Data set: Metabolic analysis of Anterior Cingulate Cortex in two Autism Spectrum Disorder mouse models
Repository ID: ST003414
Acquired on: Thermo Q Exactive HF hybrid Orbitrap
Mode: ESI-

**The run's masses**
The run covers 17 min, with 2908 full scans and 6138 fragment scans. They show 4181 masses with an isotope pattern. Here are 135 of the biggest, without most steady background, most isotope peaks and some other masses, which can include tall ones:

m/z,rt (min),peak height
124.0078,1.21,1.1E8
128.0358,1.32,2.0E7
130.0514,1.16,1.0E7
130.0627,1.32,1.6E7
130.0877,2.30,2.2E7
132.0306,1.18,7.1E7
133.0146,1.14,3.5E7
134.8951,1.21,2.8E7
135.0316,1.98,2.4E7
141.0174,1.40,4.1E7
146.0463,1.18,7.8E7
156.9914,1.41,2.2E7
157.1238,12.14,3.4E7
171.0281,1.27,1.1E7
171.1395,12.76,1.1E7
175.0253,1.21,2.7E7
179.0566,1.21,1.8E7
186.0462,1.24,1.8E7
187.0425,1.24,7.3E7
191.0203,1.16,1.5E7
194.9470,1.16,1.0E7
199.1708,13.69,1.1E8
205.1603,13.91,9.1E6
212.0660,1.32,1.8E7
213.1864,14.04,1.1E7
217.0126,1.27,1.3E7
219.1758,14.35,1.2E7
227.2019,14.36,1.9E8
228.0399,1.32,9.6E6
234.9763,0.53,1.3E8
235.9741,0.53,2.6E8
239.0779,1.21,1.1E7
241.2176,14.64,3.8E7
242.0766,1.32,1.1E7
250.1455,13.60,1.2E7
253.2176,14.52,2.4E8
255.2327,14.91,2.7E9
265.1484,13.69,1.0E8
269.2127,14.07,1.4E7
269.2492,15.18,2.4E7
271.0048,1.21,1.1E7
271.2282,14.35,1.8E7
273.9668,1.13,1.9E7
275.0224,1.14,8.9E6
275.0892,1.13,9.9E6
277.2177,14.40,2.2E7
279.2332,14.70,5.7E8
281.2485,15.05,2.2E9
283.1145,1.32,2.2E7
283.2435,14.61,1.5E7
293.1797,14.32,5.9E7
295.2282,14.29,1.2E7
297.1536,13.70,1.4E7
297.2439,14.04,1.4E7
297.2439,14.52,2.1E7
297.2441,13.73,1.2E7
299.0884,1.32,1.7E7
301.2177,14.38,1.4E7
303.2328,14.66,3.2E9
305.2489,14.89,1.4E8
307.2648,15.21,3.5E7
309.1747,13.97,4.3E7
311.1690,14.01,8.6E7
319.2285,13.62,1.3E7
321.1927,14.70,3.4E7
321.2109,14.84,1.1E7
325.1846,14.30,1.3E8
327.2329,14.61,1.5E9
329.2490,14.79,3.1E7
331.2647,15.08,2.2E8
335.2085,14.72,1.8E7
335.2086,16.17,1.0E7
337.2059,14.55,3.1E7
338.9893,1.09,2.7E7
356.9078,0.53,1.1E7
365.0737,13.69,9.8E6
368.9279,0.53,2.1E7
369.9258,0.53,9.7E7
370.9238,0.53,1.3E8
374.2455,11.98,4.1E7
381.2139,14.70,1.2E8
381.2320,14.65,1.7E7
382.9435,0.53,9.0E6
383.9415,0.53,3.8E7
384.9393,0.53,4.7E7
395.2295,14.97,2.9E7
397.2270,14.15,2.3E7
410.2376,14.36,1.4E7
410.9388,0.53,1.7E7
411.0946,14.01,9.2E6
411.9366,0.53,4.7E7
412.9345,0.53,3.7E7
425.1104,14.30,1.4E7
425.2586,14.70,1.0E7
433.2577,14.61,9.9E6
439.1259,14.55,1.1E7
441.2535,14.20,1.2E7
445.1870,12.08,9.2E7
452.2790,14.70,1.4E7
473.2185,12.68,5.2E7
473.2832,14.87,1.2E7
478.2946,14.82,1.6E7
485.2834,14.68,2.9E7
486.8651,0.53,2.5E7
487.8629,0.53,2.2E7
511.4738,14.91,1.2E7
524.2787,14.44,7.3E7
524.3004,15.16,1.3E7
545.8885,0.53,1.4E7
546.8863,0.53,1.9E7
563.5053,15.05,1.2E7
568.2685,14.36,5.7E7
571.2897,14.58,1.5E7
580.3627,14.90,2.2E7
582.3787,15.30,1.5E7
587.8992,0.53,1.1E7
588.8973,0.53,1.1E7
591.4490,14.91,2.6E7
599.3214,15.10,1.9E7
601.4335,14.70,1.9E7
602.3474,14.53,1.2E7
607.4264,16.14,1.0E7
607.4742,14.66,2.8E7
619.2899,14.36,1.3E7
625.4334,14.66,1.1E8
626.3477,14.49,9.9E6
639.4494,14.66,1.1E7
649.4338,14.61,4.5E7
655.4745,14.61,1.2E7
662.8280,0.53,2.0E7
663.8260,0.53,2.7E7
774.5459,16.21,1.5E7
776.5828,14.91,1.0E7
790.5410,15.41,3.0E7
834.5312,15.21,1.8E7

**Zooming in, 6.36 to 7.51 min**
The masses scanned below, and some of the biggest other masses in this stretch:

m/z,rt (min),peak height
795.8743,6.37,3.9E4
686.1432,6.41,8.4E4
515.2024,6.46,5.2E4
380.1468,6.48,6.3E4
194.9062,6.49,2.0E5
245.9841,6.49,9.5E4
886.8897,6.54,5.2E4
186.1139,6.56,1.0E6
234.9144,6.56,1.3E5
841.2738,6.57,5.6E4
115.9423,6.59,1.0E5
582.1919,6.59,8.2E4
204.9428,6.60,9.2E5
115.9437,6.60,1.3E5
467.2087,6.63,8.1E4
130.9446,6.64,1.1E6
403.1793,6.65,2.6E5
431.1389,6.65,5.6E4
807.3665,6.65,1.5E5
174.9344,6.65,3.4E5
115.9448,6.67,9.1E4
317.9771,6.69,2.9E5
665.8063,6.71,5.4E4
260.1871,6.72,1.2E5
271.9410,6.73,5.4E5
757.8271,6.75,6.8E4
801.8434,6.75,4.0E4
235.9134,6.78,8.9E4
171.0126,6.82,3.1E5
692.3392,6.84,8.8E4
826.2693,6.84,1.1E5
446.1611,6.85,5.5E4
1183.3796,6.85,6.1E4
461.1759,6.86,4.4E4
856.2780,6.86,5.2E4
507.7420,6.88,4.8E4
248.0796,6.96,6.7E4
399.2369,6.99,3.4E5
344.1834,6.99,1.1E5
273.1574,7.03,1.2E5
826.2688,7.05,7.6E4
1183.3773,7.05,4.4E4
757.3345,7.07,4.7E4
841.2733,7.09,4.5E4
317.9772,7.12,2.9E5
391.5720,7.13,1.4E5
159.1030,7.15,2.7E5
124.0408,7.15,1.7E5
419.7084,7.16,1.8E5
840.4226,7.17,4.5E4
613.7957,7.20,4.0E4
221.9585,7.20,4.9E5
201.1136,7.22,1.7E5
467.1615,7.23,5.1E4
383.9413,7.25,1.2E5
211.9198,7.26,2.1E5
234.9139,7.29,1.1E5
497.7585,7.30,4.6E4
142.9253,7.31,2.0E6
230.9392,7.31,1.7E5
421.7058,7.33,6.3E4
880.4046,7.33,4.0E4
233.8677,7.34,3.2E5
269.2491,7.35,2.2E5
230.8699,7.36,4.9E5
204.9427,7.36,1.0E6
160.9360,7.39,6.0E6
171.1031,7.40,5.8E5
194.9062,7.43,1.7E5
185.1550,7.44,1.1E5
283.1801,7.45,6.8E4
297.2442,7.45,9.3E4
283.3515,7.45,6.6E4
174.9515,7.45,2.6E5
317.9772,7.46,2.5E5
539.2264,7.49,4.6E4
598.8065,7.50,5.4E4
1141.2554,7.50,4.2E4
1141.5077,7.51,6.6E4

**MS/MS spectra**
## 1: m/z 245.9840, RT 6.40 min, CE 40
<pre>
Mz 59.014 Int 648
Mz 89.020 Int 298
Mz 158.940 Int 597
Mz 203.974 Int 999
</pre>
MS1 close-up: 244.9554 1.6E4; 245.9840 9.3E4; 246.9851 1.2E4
Likely inorganic or metal-containing ion. Estimated probability 0.80.

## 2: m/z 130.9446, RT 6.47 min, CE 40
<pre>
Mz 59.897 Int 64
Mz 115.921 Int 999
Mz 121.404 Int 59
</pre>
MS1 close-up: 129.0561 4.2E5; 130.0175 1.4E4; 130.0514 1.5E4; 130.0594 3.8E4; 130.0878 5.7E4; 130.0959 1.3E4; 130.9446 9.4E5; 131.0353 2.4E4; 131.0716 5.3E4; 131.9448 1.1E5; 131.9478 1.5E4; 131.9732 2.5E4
Likely inorganic or metal-containing ion. This scan alone may not settle the call. Estimated probability 0.78.

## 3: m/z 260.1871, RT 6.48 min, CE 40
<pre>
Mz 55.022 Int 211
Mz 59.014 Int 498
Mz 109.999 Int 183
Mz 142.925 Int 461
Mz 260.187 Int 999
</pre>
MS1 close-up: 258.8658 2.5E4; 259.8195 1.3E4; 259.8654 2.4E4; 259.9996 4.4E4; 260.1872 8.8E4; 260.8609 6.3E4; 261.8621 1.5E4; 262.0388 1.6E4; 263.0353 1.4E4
Best ion formula, uncertain: C13H26NO4-. The spectrum may be mixed.

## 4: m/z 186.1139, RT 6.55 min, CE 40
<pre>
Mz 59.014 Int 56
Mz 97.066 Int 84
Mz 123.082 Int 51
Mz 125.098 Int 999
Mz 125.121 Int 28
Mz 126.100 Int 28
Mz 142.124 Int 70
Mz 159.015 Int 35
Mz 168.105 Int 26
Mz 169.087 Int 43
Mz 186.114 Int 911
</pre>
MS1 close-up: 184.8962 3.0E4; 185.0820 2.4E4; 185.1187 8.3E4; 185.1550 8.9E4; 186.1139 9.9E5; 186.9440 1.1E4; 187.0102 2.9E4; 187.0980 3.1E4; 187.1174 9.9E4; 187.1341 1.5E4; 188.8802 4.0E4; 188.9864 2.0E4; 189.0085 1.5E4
[M-H]- of C9H17NO3; best candidate, uncertain: 9-amino-9-oxononanoic acid, NC(=O)CCCCCCCC(=O)O. Estimated probability 0.60.
Peak assignments: 59.014 C2H3O2- | 97.066 C6H9O- | 123.082 C8H11O- | 125.098 C8H13O- | 142.124 C8H16NO- | 169.087 C9H13O3- | 186.114 C9H16NO3- precursor
Chance of each structure for C9H17NO3 [M-H]-: 9-amino-9-oxononanoic acid, NC(=O)CCCCCCCC(=O)O (0.60) | 8-amino-2-methyl-8-oxooctanoic acid, CC(CCCCCC(N)=O)C(=O)O (0.04) | not listed (0.36)

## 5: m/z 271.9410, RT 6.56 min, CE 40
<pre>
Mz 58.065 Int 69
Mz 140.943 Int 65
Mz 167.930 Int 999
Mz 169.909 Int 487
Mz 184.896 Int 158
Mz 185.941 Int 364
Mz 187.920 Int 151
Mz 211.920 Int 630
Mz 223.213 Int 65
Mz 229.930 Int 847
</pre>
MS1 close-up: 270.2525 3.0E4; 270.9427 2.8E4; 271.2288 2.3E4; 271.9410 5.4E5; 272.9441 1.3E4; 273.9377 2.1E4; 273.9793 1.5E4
Likely inorganic or metal-containing ion. Estimated probability 0.80.

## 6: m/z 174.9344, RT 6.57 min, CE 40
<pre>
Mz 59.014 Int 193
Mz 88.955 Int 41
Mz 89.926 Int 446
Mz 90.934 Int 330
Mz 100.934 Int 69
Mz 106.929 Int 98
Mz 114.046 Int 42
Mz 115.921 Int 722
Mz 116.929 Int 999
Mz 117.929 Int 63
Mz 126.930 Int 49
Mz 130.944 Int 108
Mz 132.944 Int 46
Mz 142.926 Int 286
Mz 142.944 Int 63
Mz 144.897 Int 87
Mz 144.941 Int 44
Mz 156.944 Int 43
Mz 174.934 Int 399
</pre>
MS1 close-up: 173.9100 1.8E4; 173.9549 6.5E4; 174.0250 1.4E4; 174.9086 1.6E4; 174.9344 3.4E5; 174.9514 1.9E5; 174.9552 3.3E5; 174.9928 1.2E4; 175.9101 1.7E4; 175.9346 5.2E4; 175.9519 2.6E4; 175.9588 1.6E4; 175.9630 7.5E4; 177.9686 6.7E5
Likely inorganic or metal-containing ion. Estimated probability 0.80. The spectrum may be mixed.

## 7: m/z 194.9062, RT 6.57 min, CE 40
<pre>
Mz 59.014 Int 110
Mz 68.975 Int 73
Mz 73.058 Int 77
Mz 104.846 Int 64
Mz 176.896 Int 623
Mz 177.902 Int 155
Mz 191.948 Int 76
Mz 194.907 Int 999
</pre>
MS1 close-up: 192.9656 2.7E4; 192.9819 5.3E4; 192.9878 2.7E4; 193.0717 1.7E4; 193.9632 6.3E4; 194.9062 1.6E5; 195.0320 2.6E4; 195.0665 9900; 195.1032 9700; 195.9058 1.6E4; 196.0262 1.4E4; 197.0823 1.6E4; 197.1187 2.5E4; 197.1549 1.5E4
Likely inorganic or metal-containing ion. Estimated probability 0.80.

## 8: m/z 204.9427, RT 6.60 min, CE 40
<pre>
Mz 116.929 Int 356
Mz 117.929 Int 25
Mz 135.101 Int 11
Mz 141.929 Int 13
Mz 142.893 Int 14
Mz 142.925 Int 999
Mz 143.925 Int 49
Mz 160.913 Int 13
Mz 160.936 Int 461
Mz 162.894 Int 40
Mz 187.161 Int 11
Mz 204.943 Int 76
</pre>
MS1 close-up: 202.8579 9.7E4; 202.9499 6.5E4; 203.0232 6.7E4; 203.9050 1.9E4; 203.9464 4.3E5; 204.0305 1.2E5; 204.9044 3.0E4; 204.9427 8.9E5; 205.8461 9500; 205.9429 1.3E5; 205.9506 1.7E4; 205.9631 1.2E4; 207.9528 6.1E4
Likely inorganic or metal-containing ion. Estimated probability 0.80.

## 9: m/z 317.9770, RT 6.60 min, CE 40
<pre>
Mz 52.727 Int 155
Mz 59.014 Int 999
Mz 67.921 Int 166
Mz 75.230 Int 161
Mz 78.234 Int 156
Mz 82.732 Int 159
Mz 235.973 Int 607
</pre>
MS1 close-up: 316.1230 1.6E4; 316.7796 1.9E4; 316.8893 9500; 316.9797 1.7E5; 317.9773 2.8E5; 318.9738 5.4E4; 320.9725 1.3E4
Likely salt cluster ion: C6H11NO8PNaK-. This scan alone may not settle the call. Estimated probability 0.93.

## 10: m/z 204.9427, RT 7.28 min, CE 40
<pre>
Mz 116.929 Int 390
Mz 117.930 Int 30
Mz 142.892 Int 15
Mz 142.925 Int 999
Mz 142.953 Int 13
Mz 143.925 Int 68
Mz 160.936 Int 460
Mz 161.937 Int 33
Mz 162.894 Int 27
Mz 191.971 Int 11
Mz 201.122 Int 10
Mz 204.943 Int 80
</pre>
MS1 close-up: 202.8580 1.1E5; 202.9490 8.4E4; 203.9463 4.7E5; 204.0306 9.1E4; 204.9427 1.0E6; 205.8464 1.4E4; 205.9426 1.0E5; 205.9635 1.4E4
Likely inorganic or metal-containing ion. Estimated probability 0.80.

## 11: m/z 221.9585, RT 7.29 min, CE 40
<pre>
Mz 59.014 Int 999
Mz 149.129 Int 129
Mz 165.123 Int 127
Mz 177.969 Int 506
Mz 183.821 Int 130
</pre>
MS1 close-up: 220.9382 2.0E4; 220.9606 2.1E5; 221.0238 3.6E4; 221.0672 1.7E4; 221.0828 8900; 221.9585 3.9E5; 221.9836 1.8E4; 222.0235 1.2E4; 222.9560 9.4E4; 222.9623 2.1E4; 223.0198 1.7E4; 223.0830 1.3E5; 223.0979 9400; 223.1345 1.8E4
Mass differences fit CO2 to 177.969.

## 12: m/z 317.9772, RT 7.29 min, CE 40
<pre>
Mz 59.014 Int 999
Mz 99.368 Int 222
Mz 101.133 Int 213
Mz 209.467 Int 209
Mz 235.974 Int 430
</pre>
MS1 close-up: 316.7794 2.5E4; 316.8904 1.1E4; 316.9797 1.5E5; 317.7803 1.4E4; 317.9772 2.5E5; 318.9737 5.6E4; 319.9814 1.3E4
Likely salt cluster ion: C6H11NO8PNaK-. This scan alone may not settle the call. Estimated probability 0.84.

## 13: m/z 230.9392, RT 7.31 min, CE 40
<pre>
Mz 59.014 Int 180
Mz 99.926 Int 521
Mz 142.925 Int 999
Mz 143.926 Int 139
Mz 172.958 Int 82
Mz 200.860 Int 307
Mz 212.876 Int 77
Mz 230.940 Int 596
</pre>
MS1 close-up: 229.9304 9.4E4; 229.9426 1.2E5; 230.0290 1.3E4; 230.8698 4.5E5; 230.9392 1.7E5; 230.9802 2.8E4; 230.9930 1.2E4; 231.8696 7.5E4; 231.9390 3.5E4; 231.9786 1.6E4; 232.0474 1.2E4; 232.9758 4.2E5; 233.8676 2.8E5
Likely inorganic or metal-containing ion. Estimated probability 0.80. The spectrum may be mixed.

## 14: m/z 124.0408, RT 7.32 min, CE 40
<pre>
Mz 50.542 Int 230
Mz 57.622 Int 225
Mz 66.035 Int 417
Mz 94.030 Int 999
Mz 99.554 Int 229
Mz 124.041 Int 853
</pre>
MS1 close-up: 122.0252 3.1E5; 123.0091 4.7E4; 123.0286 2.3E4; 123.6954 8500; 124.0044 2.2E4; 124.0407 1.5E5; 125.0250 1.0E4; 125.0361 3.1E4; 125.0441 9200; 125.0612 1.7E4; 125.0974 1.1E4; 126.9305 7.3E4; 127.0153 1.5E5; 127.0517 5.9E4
Likely formula C6H7NO2 ([M-H]-, ion C6H6NO2-). Estimated probability 0.99. Likely class: Organooxygen compounds.
Peak assignments: 66.035 C4H4N- | 94.030 C5H4NO- | 124.041 C6H6NO2- precursor
Chance of each structure for C6H7NO2 [M-H]-: 5-(hydroxymethyl)-1H-pyrrole-2-carbaldehyde, O=Cc1ccc(CO)[nH]1 (0.33) | 4-(hydroxymethyl)-1H-pyrrole-2-carbaldehyde, O=Cc1cc(CO)c[nH]1 (0.11) | 3-(hydroxymethyl)-1H-pyrrole-2-carbaldehyde, O=Cc1[nH]ccc1CO (0.03) | not listed (0.53)

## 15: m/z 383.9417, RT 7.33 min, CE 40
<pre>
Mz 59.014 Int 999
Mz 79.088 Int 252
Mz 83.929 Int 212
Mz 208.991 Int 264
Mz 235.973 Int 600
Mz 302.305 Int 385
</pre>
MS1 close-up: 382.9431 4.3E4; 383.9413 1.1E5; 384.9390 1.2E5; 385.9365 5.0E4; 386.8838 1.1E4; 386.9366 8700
Likely inorganic or metal-containing ion. This scan alone may not settle the call. Estimated probability 0.78.

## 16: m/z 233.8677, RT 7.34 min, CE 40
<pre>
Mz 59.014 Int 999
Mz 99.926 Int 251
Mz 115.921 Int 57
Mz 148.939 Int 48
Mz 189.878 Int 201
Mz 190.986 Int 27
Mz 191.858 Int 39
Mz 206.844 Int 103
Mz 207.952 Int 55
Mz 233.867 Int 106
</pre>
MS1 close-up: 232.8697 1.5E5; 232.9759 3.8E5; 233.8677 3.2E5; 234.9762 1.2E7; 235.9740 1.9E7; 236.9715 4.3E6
Likely inorganic or metal-containing ion. Estimated probability 0.80.

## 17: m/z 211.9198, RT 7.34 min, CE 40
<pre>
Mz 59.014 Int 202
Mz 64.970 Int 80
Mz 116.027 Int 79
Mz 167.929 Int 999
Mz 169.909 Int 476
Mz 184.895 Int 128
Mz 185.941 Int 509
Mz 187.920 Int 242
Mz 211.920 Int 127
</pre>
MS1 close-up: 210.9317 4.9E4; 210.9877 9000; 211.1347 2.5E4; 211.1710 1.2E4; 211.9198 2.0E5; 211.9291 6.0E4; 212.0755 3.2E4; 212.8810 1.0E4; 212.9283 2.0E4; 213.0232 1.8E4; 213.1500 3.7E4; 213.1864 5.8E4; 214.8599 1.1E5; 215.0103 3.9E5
Likely inorganic or metal-containing ion. Estimated probability 0.80.

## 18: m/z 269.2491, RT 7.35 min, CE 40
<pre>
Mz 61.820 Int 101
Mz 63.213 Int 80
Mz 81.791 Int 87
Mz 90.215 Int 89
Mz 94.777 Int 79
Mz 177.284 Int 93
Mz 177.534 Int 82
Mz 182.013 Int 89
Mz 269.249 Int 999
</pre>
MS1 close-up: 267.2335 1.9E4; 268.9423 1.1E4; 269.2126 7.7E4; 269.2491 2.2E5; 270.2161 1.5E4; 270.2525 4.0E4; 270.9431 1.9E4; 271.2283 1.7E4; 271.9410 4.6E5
The ion is C17H33O2-. This scan alone may not settle the call.

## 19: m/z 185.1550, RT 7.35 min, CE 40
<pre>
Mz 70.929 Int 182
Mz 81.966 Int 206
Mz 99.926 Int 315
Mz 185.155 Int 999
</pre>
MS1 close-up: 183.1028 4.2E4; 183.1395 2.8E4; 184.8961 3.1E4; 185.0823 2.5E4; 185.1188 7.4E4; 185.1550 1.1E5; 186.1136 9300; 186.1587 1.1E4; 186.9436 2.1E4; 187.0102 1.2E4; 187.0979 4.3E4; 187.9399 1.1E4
The ion is C11H21O2-. The spectrum may be mixed.

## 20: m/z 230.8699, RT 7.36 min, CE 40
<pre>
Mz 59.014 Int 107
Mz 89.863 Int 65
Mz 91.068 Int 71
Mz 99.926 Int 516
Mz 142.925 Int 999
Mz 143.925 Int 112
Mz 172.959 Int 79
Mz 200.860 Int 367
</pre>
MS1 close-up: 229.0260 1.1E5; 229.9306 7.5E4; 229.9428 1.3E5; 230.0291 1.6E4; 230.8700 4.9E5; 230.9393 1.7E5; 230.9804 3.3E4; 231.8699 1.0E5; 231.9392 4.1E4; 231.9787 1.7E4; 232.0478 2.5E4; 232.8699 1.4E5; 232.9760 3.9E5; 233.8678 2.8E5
Likely inorganic or metal-containing ion. Estimated probability 0.80.

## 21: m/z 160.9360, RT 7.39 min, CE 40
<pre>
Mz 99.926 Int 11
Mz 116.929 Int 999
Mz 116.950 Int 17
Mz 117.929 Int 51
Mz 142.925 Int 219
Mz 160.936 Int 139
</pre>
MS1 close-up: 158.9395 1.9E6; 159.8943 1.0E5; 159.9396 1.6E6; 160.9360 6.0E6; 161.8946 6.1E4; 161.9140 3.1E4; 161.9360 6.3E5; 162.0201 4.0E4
Likely inorganic or metal-containing ion. Estimated probability 0.80.

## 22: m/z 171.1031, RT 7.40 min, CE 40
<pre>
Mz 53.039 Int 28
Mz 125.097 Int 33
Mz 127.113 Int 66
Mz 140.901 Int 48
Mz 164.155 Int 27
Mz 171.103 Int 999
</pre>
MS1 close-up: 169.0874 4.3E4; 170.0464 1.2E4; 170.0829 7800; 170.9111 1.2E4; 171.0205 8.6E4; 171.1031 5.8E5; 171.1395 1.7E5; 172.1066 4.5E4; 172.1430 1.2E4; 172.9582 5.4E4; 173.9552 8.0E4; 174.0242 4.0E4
The ion is C9H15O3-.

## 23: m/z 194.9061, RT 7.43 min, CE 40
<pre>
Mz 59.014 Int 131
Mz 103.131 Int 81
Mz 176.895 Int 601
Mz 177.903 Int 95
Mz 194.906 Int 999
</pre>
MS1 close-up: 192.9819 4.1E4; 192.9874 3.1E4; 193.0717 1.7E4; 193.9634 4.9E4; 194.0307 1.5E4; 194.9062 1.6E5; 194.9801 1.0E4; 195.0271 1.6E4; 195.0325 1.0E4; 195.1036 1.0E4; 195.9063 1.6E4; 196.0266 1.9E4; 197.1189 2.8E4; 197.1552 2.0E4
Likely inorganic or metal-containing ion. Estimated probability 0.65.

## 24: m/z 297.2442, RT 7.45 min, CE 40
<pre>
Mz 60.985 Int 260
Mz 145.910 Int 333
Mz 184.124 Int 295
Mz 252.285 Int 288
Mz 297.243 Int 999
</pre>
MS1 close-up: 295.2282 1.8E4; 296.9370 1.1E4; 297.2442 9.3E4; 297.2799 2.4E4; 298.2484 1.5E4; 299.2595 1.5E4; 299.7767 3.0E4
The ion is C18H33O3-. Much of the strong signal is not assigned to this ion.

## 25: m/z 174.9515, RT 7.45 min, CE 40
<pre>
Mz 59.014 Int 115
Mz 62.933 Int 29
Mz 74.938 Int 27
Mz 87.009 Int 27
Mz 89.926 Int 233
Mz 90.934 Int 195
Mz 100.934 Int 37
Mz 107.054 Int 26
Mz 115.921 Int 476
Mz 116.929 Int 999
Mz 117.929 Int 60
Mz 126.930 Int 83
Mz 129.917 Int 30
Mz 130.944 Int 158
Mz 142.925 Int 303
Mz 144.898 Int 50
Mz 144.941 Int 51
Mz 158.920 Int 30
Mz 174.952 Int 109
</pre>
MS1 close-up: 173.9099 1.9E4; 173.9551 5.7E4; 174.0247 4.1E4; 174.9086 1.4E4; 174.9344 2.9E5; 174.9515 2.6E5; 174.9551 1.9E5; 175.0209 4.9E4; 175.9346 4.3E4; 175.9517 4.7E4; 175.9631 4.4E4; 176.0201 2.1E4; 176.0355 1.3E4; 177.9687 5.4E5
Likely inorganic or metal-containing ion. Estimated probability 0.80. The spectrum may be mixed.

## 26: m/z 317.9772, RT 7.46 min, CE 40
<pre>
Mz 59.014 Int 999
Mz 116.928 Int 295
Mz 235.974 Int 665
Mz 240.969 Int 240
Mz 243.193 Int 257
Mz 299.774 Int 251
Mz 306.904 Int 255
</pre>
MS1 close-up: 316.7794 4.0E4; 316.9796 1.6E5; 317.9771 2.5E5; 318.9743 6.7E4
Likely salt cluster ion: C6H11NO8PNaK-. Estimated probability 0.83.

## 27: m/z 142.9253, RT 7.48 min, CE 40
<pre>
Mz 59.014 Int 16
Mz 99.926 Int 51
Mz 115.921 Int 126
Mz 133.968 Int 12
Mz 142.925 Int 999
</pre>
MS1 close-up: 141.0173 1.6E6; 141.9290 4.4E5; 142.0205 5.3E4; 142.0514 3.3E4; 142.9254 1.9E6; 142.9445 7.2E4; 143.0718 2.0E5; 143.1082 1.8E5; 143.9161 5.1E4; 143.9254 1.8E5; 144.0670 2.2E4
Best ion formula, uncertain: C3BrN2-. This scan alone may not settle the call.

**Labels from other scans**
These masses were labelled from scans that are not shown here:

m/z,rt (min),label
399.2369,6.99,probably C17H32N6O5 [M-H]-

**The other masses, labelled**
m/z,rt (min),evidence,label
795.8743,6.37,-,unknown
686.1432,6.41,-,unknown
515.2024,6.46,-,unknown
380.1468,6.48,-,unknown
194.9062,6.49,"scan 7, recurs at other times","probably an inorganic or metal-containing ion (perhaps background, or a peak's tail)"
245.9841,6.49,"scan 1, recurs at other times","probably an inorganic or metal-containing ion (perhaps background, or a peak's tail)"
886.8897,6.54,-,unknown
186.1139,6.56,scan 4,"tentatively 9-amino-9-oxononanoic acid, C9H17NO3 [M-H]-"
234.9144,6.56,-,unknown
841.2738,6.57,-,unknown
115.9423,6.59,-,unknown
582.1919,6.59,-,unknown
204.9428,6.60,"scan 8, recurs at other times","probably an inorganic or metal-containing ion (perhaps background, or a peak's tail)"
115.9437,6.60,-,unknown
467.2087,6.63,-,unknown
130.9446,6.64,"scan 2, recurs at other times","probably an inorganic or metal-containing ion (perhaps background, or a peak's tail)"
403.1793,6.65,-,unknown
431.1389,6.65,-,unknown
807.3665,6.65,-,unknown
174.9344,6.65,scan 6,probably an inorganic or metal-containing ion
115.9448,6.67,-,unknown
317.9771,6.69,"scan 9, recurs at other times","probably a salt cluster ion (perhaps background, or a peak's tail)"
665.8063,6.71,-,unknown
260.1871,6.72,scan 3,tentatively C13H26NO4- (the spectrum may be mixed)
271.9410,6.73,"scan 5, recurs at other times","probably an inorganic or metal-containing ion (perhaps background, or a peak's tail)"
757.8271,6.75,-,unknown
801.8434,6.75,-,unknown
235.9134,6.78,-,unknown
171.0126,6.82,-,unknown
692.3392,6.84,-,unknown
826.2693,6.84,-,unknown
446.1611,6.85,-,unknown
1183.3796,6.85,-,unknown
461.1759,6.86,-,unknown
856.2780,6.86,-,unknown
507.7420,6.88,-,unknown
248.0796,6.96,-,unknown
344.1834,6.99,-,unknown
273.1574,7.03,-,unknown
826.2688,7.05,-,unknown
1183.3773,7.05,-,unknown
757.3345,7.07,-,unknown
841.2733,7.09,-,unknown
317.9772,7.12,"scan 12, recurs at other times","probably a salt cluster ion (perhaps background, or a peak's tail)"
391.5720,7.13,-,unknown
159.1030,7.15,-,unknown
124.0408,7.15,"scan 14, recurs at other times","probably C6H7NO2 [M-H]- (perhaps background, or a peak's tail)"
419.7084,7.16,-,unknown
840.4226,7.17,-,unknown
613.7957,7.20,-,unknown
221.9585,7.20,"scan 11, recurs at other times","unknown (perhaps background, or a peak's tail)"
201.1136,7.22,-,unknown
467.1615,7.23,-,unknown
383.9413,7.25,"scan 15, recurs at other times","probably an inorganic or metal-containing ion (perhaps background, or a peak's tail)"
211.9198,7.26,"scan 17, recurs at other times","probably an inorganic or metal-containing ion (perhaps background, or a peak's tail)"
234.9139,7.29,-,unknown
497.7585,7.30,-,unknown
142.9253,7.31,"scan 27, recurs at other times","tentatively C3BrN2- (perhaps background, or a peak's tail)"
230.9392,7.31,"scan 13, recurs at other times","probably an inorganic or metal-containing ion (perhaps background, or a peak's tail)"
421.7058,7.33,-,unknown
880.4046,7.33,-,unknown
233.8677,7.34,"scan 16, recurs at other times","probably an inorganic or metal-containing ion (perhaps background, or a peak's tail)"
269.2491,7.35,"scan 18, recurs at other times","probably C17H33O2- (perhaps background, or a peak's tail)"
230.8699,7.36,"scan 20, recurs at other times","probably an inorganic or metal-containing ion (perhaps background, or a peak's tail)"
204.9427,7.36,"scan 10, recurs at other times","probably an inorganic or metal-containing ion (perhaps background, or a peak's tail)"
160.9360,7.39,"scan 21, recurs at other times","probably an inorganic or metal-containing ion (perhaps background, or a peak's tail)"
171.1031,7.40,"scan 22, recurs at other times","probably C9H15O3- (perhaps background, or a peak's tail)"
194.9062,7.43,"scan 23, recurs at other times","probably an inorganic or metal-containing ion (perhaps background, or a peak's tail)"
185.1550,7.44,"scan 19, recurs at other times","probably C11H21O2- (the spectrum may be mixed) (perhaps background, or a peak's tail)"
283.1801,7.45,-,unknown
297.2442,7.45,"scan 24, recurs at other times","probably C18H33O3- (the spectrum may be mixed) (perhaps background, or a peak's tail)"
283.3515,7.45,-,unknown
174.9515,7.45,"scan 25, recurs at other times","probably an inorganic or metal-containing ion (perhaps background, or a peak's tail)"
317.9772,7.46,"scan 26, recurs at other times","probably a salt cluster ion (perhaps background, or a peak's tail)"
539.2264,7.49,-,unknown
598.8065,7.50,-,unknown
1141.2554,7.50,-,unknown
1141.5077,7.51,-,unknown